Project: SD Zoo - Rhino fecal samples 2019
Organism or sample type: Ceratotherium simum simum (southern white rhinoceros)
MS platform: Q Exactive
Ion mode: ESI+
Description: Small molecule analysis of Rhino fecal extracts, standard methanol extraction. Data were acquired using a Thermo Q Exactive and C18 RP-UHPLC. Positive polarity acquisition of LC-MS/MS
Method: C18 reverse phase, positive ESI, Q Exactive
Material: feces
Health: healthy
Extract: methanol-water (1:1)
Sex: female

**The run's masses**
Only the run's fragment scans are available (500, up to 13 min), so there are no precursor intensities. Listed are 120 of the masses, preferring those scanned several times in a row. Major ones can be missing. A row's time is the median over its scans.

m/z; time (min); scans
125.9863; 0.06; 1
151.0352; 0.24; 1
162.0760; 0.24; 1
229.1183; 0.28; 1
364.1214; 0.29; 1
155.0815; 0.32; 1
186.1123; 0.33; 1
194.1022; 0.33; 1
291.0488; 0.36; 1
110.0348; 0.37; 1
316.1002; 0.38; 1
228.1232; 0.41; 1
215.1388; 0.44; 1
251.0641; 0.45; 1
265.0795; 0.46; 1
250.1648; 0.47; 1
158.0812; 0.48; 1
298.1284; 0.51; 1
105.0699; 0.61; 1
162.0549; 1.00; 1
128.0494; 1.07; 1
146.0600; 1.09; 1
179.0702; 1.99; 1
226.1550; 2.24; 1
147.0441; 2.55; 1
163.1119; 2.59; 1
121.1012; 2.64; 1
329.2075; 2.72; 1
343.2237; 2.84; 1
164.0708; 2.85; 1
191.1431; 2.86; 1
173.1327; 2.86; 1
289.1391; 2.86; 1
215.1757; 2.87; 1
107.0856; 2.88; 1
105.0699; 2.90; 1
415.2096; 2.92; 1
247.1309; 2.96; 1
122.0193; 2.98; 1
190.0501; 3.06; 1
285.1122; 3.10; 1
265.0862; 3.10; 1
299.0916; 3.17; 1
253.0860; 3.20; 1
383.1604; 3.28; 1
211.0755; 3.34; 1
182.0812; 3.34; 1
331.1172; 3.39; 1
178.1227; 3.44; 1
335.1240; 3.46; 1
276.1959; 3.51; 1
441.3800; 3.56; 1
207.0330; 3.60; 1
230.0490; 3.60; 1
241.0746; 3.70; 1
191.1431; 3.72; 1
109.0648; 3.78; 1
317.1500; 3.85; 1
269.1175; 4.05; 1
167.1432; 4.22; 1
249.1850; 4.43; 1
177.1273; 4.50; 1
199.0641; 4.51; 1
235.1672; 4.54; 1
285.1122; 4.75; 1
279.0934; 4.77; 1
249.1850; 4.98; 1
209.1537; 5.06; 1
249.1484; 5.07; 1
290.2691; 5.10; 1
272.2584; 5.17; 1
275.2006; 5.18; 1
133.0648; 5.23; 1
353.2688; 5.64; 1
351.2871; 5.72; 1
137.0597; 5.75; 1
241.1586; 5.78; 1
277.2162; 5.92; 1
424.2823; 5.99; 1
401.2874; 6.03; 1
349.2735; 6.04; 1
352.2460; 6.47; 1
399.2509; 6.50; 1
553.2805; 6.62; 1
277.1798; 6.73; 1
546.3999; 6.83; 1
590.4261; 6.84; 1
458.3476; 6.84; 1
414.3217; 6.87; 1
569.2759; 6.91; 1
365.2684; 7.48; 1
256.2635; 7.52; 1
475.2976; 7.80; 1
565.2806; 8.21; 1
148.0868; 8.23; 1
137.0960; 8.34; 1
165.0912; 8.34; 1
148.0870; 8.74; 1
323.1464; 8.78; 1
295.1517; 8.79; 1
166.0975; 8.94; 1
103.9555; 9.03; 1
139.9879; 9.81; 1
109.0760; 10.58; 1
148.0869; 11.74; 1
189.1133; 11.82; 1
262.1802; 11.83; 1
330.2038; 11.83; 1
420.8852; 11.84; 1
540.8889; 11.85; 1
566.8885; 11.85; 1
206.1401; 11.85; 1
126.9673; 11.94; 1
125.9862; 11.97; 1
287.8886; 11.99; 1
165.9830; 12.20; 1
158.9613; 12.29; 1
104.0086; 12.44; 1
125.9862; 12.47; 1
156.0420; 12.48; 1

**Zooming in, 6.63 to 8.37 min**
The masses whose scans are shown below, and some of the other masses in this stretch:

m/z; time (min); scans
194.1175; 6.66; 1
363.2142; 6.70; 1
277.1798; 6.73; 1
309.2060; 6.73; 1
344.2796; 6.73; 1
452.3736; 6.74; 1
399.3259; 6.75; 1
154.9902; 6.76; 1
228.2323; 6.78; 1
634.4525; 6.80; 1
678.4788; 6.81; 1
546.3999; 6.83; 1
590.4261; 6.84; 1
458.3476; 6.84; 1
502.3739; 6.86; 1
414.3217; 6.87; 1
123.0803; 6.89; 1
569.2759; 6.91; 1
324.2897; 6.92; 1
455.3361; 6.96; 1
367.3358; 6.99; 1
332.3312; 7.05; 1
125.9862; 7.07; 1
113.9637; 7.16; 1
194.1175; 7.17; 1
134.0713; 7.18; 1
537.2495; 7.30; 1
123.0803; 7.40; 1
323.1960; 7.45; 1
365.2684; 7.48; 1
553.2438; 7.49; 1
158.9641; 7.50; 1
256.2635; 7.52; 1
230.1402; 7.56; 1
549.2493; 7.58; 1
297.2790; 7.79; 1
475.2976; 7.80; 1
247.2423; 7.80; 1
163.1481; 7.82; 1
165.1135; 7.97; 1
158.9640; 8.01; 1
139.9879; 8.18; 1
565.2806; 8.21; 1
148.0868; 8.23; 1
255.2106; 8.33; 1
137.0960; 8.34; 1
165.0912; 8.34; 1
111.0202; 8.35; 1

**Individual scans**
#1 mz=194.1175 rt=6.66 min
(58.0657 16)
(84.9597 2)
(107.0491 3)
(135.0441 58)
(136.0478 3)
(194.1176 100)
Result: [M]+ of C11H16NO2; best candidate, uncertain: (4-carboxyphenyl)methyl-trimethylazanium, C[N+](C)(C)Cc1ccc(C(=O)O)cc1.
Peak formulas, by exact mass:
- 58.0657: C3H8N+ loss of C8H8O2
- 107.0491: C7H7O+ loss of C4H9NO
- 135.0441: C8H7O2+ loss of C3H9N
- 194.1176: C11H16NO2+ (precursor)
Ranked candidates for C11H16NO2 [M]+:
- 58% (4-carboxyphenyl)methyl-trimethylazanium, C[N+](C)(C)Cc1ccc(C(=O)O)cc1
- 6% (3-carboxyphenyl)methyl-trimethylazanium, C[N+](C)(C)Cc1cccc(C(=O)O)c1
- 36% something else

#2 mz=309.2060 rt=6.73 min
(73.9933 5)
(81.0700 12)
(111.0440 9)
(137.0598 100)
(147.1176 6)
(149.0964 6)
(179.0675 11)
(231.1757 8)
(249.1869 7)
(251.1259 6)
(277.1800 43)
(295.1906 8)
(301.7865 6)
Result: Ion C18H29O4+, likely [M+H]+ of C18H28O4; structure open.
Peak formulas, by exact mass:
- 81.0700: C6H9+
- 111.0440: C6H7O2+ loss of C12H22O2
- 137.0598: C8H9O2+ loss of C10H20O2
- 147.1176: C11H15+ loss of C7H14O4
- 149.0964: C10H13O+ loss of C8H16O3
- 277.1800: C17H25O3+ loss of CH4O
- 295.1906: C17H27O4+ loss of CH2

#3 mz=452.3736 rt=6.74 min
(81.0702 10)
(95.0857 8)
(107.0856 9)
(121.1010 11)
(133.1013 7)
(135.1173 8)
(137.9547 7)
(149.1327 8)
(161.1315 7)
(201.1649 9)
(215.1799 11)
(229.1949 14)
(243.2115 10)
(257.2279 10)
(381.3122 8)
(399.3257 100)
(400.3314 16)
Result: Ion C27H50NO4+, likely [M+NH4]+ of C27H46O4; structure open. Likely class: Steroids and steroid derivatives.
Peak formulas, by exact mass:
- 81.0702: C6H9+
- 95.0857: C7H11+
- 107.0856: C8H11+
- 121.1010: C9H13+
- 133.1013: C10H13+
- 135.1173: C10H15+
- 149.1327: C11H17+
- 215.1799: C16H23+
- 229.1949: C17H25+
- 243.2115: C18H27+
- 399.3257: C27H43O2+ loss of 2 H2O + NH3
Ranked candidates for C27H46O4 [M+NH4]+:
- 29% 3beta,7beta-Dihydroxy-5beta-cholestan-26-oic acid, CC(CCCC(C)C1CCC2C3C(O)CC4CC(O)CCC4(C)C3CCC12C)C(=O)O
- 10% 3beta,12alpha-Dihydroxy-5beta-cholestan-26-oic acid, CC(CCCC(C)C1CCC2C3CCC4CC(O)CCC4(C)C3CC(O)C12C)C(=O)O
- 61% something else

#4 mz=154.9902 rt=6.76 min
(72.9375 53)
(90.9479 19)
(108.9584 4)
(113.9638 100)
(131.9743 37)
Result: Likely inorganic or metal-containing ion.

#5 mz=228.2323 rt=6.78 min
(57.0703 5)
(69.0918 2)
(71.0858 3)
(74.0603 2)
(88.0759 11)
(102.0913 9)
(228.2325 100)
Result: Likely Tetradecanamide, CCCCCCCCCCCCCC(N)=O or a close isomer (C14H29NO, [M+H]+). Likely class: Fatty Acyls.
Peak formulas, by exact mass:
- 57.0703: C4H9+ loss of C10H21NO
- 71.0858: C5H11+ loss of C9H19NO
- 74.0603: C3H8NO+ loss of C11H22
- 88.0759: C4H10NO+ loss of C10H20
- 102.0913: C5H12NO+ loss of C9H18
- 228.2325: C14H30NO+ (precursor)

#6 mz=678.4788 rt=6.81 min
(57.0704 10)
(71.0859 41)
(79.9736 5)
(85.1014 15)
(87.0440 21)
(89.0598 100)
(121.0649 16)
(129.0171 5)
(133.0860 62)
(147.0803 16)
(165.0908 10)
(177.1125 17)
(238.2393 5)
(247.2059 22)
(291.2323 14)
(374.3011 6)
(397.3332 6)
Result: Ion C35H68NO11+, likely [M+NH4]+ of C35H64O11; structure open. Likely class: Phenol ethers.
Peak formulas, by exact mass:
- 57.0704: C4H9+
- 71.0859: C5H11+
- 85.1014: C6H13+
- 87.0440: C4H7O2+
- 89.0598: C4H9O2+
- 121.0649: C8H9O+
- 133.0860: C6H13O3+
- 147.0803: C10H11O+
- 165.0908: C10H13O2+
- 177.1125: C8H17O4+
- 247.2059: C17H27O+
- 291.2323: C19H31O2+
Ranked candidates for C35H64O11 [M+NH4]+:
- 29% CCCCCCCCCc1ccc(OCCOCCOCCOCCOCCOCCOCCOCCOCCOCCO)cc1
- 14% CCCCCCC(C)(C)c1ccc(OCCOCCOCCOCCOCCOCCOCCOCCOCCOCCO)cc1
- 6% CC(C)C(C)CC(C)(C)c1ccc(OCCOCCOCCOCCOCCOCCOCCOCCOCCOCCO)cc1
- 3% CC(C)CCCCCCc1ccc(OCCOCCOCCOCCOCCOCCOCCOCCOCCOCCO)cc1
- 48% something else

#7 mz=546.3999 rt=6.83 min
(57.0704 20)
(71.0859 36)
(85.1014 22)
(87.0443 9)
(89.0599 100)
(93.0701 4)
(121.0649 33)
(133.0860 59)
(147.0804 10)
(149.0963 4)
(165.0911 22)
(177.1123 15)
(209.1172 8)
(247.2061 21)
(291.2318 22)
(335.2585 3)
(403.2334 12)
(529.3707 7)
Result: Tentatively CCCCCCCCCc1ccc(OCCOCCOCCOCCOCCOCCOCCO)cc1 or a related isomer (C29H52O8, [M+NH4]+). Likely class: Benzene and substituted derivatives.
Peak formulas, by exact mass:
- 57.0704: C4H9+
- 71.0859: C5H11+
- 85.1014: C6H13+
- 87.0443: C4H7O2+
- 121.0649: C8H9O+
- 147.0804: C10H11O+
- 165.0911: C10H13O2+
- 209.1172: C12H17O3+
- 247.2061: C17H27O+
- 291.2318: C19H31O2+
- 403.2334: C20H35O8+ loss of C9H21N
Ranked candidates for C29H52O8 [M+NH4]+:
- 22% CCCCCCCCCc1ccc(OCCOCCOCCOCCOCCOCCOCCO)cc1
- 18% CCCCCCC(C)(C)c1ccc(OCCOCCOCCOCCOCCOCCOCCO)cc1
- 60% something else

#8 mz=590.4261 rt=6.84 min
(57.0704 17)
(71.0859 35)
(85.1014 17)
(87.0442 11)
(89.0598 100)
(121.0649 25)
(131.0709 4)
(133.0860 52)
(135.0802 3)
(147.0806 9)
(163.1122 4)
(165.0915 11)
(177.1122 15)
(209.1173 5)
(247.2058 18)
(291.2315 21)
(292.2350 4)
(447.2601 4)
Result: Ion C31H60NO9+, likely [M+NH4]+ of C31H56O9; structure open. Likely class: Phenol ethers.
Peak formulas, by exact mass:
- 57.0704: C4H9+
- 71.0859: C5H11+
- 85.1014: C6H13+
- 87.0442: C4H7O2+
- 121.0649: C8H9O+
- 131.0709: C6H11O3+
- 147.0806: C10H11O+
- 165.0915: C10H13O2+
- 209.1173: C12H17O3+
- 247.2058: C17H27O+
- 291.2315: C19H31O2+
Ranked candidates for C31H56O9 [M+NH4]+:
- 42% CCCCCCCCCc1ccc(OCCOCCOCCOCCOCCOCCOCCOCCO)cc1
- 7% CCCCCCC(C)(C)c1ccc(OCCOCCOCCOCCOCCOCCOCCOCCO)cc1
- 3% CCC(C)CCC(CC)c1ccc(OCCOCCOCCOCCOCCOCCOCCOCCO)cc1
- 48% something else

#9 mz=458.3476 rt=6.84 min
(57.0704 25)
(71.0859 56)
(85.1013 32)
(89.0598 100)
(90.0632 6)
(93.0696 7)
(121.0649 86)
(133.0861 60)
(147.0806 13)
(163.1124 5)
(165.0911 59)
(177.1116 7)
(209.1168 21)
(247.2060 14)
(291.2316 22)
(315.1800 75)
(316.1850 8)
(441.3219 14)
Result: Composition C25H48NO6+; not identified further. Likely class: Benzene and substituted derivatives.
Peak formulas, by exact mass:
- 57.0704: C4H9+
- 71.0859: C5H11+
- 85.1013: C6H13+
- 93.0696: C7H9+
- 121.0649: C8H9O+
- 147.0806: C10H11O+
- 163.1124: C11H15O+
- 165.0911: C10H13O2+
- 209.1168: C12H17O3+
- 247.2060: C17H27O+
- 315.1800: C16H27O6+ loss of C9H21N
- 441.3219: C25H45O6+ loss of NH3

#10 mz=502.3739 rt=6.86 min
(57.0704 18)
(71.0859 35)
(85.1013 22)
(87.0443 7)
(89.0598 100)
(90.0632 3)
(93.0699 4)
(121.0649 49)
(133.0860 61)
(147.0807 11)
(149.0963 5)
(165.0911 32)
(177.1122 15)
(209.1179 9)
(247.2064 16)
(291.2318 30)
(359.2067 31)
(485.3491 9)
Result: Composition C27H52NO7+; not identified further. Likely class: Benzene and substituted derivatives.
Peak formulas, by exact mass:
- 57.0704: C4H9+
- 71.0859: C5H11+
- 85.1013: C6H13+
- 87.0443: C4H7O2+
- 121.0649: C8H9O+
- 147.0807: C10H11O+
- 149.0963: C10H13O+
- 165.0911: C10H13O2+
- 209.1179: C12H17O3+
- 247.2064: C17H27O+
- 359.2067: C18H31O7+ loss of C9H21N
- 485.3491: C27H49O7+ loss of NH3

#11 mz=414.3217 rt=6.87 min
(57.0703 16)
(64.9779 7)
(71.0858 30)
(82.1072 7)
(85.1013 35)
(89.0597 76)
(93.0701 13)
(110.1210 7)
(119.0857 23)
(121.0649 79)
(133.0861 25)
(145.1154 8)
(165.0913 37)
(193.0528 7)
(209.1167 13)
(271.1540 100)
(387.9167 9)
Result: Tentatively nonoxynol 4, CCCCCCCCCc1ccc(OCCOCCOCCOCCO)cc1 or a related isomer (C23H40O5, [M+NH4]+).
Peak formulas, by exact mass:
- 57.0703: C4H9+
- 71.0858: C5H11+
- 85.1013: C6H13+
- 93.0701: C7H9+
- 119.0857: C9H11+
- 121.0649: C8H9O+
- 165.0913: C10H13O2+
- 209.1167: C12H17O3+
- 271.1540: C14H23O5+ loss of C9H21N

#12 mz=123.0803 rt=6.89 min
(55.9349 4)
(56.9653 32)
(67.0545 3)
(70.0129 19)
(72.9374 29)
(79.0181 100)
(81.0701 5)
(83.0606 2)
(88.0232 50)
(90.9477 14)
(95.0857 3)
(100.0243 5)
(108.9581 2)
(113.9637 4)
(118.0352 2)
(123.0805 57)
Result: Ion C8H11O+, likely [M+H]+ of C8H10O; structure open.

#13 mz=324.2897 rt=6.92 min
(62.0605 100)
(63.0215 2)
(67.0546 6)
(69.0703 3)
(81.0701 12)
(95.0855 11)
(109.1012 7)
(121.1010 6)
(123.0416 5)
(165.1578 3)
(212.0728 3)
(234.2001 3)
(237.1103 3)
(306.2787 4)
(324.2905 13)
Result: Lipid NAE 18:2 (C20H37NO2, [M+H]+); chains and positions are not fixed.
Peak formulas, by exact mass:
- 62.0605: C2H8NO+
- 67.0546: C5H7+
- 81.0701: C6H9+
- 95.0855: C7H11+
- 109.1012: C8H13+
- 121.1010: C9H13+
- 306.2787: C20H36NO+ loss of H2O
- 324.2905: C20H38NO2+ (precursor)

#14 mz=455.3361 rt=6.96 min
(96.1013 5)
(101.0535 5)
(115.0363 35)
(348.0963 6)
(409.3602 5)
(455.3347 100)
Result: Best ion formula, uncertain: C24H48NaO6+. This scan alone may not settle the call.
Peak formulas, by exact mass:
- 115.0363: C3H8NaO3+
- 455.3347: C24H48NaO6+ (precursor)

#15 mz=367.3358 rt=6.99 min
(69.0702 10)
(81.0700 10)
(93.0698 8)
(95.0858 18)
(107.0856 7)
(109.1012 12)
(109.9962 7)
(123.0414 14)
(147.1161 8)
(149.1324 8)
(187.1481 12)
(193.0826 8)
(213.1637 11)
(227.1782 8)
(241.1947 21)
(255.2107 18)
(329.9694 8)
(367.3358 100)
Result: Best ion formula, uncertain: C27H43+.
Peak formulas, by exact mass:
- 69.0702: C5H9+
- 81.0700: C6H9+
- 93.0698: C7H9+
- 95.0858: C7H11+
- 107.0856: C8H11+
- 109.1012: C8H13+
- 147.1161: C11H15+
- 149.1324: C11H17+
- 187.1481: C14H19+ loss of C13H24
- 213.1637: C16H21+ loss of C11H22
- 241.1947: C18H25+ loss of C9H18
- 255.2107: C19H27+ loss of C8H16
- 367.3358: C27H43+ (precursor)
Ranked candidates:
- 7% Vitamin D3, C=C1CCC(O)CC1=CC=C1CCCC2(C)C1CCC2C(C)CCCC(C)C as [M+H-H2O]+
- 5% C=C1CCC(=CC=C2CCCC34CC(CCCC(C)C)C3CCC24)CC1C as [M+H]+
- 88% something else

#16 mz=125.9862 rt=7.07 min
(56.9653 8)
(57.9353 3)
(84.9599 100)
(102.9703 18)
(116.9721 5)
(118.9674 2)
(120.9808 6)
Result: Probably not a sample metabolite as such: calcium adduct ion, CaC3H4NO2+.

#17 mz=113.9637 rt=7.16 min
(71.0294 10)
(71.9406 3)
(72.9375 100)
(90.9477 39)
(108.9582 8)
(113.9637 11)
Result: Probably not a sample metabolite as such: iron adduct ion, FeC2H4NO+.

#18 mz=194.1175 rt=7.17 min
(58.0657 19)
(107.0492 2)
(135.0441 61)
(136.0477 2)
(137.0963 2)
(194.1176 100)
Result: [M]+ of C11H16NO2; best candidate, uncertain: (4-carboxyphenyl)methyl-trimethylazanium, C[N+](C)(C)Cc1ccc(C(=O)O)cc1.
Peak formulas, by exact mass:
- 58.0657: C3H8N+ loss of C8H8O2
- 135.0441: C8H7O2+ loss of C3H9N
- 194.1176: C11H16NO2+ (precursor)
Ranked candidates for C11H16NO2 [M]+:
- 58% (4-carboxyphenyl)methyl-trimethylazanium, C[N+](C)(C)Cc1ccc(C(=O)O)cc1
- 6% (3-carboxyphenyl)methyl-trimethylazanium, C[N+](C)(C)Cc1cccc(C(=O)O)c1
- 36% something else

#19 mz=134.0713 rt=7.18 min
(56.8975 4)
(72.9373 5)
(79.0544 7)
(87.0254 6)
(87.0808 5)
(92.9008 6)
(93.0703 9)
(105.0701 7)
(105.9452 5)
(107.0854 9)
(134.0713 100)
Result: Best ion formula, uncertain: C7H8N3+. This scan alone may not settle the call.

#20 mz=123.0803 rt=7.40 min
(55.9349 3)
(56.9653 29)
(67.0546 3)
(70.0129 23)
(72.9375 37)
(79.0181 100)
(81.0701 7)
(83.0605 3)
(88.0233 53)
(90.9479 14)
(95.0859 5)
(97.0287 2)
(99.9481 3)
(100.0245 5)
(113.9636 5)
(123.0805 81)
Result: Ion C8H11O+, likely [M+H]+ of C8H10O; structure open.

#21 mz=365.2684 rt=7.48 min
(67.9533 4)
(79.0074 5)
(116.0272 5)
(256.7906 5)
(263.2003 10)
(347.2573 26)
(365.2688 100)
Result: Composition C22H37O4+; not identified further.
Peak formulas, by exact mass:
- 263.2003: C17H27O2+ loss of C5H10O2
- 347.2573: C22H35O3+ loss of H2O
- 365.2688: C22H37O4+ (precursor)

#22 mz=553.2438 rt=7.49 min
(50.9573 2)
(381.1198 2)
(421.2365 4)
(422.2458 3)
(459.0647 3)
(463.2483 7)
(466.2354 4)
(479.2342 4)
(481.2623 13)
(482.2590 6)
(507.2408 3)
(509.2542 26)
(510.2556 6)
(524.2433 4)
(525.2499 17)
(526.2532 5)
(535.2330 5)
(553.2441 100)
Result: Ion C32H33N4O5+, likely [M+H]+ of C32H32N4O5; structure open.
Peak formulas, by exact mass:
- 381.1198: C19H17N4O5+ loss of C13H16
- 422.2458: C28H30N4+•
- 463.2483: C30H31N4O+ loss of C2H2O4
- 479.2342: C31H31N2O3+ loss of CH2N2O2
- 507.2408: C31H31N4O3+ loss of CH2O2
- 509.2542: C31H33N4O3+ loss of CO2
- 524.2433: C31H32N4O4+•
- 525.2499: C31H33N4O4+ loss of CO
- 535.2330: C32H31N4O4+ loss of H2O
- 553.2441: C32H33N4O5+ (precursor)

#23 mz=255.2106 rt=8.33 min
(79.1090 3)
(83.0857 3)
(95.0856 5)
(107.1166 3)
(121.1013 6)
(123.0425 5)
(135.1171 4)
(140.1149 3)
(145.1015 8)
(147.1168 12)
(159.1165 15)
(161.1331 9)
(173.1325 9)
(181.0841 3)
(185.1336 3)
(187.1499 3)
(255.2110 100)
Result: Composition C19H27+; not identified further.
Peak formulas, by exact mass:
- 83.0857: C6H11+ loss of C13H16
- 95.0856: C7H11+ loss of C12H16
- 121.1013: C9H13+ loss of C10H14
- 135.1171: C10H15+ loss of C9H12
- 145.1015: C11H13+ loss of C8H14
- 147.1168: C11H15+ loss of C8H12
- 159.1165: C12H15+ loss of C7H12
- 161.1331: C12H17+ loss of C7H10
- 173.1325: C13H17+ loss of C6H10
- 185.1336: C14H17+ loss of C5H10
- 255.2110: C19H27+ (precursor)
Ranked candidates for C19H30O2 [M+H-2H2O]+:
- 7% CC12CCC3C(CCC4CC(O)CCC43C)C1=CCC2O
- 5% CC12C=CCC1C1C(O)CC3CC(O)CCC3(C)C1CC2
- 88% something else

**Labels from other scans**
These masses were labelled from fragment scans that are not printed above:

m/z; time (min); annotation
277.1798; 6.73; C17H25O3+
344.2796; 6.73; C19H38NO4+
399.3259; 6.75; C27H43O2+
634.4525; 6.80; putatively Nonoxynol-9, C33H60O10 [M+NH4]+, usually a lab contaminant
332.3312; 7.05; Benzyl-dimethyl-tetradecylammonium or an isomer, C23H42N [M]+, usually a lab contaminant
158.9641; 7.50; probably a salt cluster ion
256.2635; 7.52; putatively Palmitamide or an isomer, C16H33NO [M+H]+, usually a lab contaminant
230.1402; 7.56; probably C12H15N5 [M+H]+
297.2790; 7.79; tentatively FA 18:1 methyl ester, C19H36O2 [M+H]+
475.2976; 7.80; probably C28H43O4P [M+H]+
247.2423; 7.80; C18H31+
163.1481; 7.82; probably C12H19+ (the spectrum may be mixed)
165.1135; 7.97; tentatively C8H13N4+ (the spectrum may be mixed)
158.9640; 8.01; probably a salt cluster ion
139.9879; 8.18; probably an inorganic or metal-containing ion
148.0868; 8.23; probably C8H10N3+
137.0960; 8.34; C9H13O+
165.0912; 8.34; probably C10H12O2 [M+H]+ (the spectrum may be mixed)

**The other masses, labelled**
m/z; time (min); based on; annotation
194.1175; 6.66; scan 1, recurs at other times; tentatively (4-carboxyphenyl)methyl-trimethylazanium, C11H16NO2 [M]+, usually a lab contaminant (perhaps background, or a peak's tail)
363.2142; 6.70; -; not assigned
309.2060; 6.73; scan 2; probably C18H28O4 [M+H]+
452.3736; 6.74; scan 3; probably C27H46O4 [M+NH4]+
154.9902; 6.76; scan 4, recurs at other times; probably an inorganic or metal-containing ion (perhaps background, or a peak's tail)
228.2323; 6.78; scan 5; likely Tetradecanamide or an isomer, C14H29NO [M+H]+, usually a lab contaminant
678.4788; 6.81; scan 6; probably C35H64O11 [M+NH4]+, in a PEG-type series, so probably a contaminant
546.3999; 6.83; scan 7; tentatively CCCCCCCCCc1ccc(OCCOCCOCCOCCOCCOCCOCCO)cc1 or an isomer, C29H52O8 [M+NH4]+, usually a lab contaminant
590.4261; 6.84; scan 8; probably C31H56O9 [M+NH4]+, in a PEG-type series, so probably a contaminant
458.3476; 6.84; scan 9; C25H48NO6+, in a PEG-type series, so probably a contaminant
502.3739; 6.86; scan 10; C27H52NO7+, in a PEG-type series, so probably a contaminant
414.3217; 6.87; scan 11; tentatively nonoxynol 4 or an isomer, C23H40O5 [M+NH4]+, usually a lab contaminant
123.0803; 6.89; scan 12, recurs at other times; probably C8H10O [M+H]+ (perhaps background, or a peak's tail)
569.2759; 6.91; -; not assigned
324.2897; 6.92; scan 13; NAE 18:2, C20H37NO2 [M+H]+
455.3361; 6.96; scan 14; tentatively C24H48NaO6+
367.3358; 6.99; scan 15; tentatively C27H43+
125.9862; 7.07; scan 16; probably a calcium adduct ion
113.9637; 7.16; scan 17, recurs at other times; probably an iron adduct ion (perhaps background, or a peak's tail)
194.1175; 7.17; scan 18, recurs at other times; tentatively (4-carboxyphenyl)methyl-trimethylazanium, C11H16NO2 [M]+, usually a lab contaminant (perhaps background, or a peak's tail)
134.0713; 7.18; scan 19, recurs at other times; tentatively C7H8N3+ (perhaps background, or a peak's tail)
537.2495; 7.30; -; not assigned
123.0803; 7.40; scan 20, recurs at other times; probably C8H10O [M+H]+ (perhaps background, or a peak's tail)
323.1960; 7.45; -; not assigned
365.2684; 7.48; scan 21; C22H37O4+
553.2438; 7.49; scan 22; probably C32H32N4O5 [M+H]+
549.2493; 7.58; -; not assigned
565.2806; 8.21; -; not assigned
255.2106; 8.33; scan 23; C19H27+
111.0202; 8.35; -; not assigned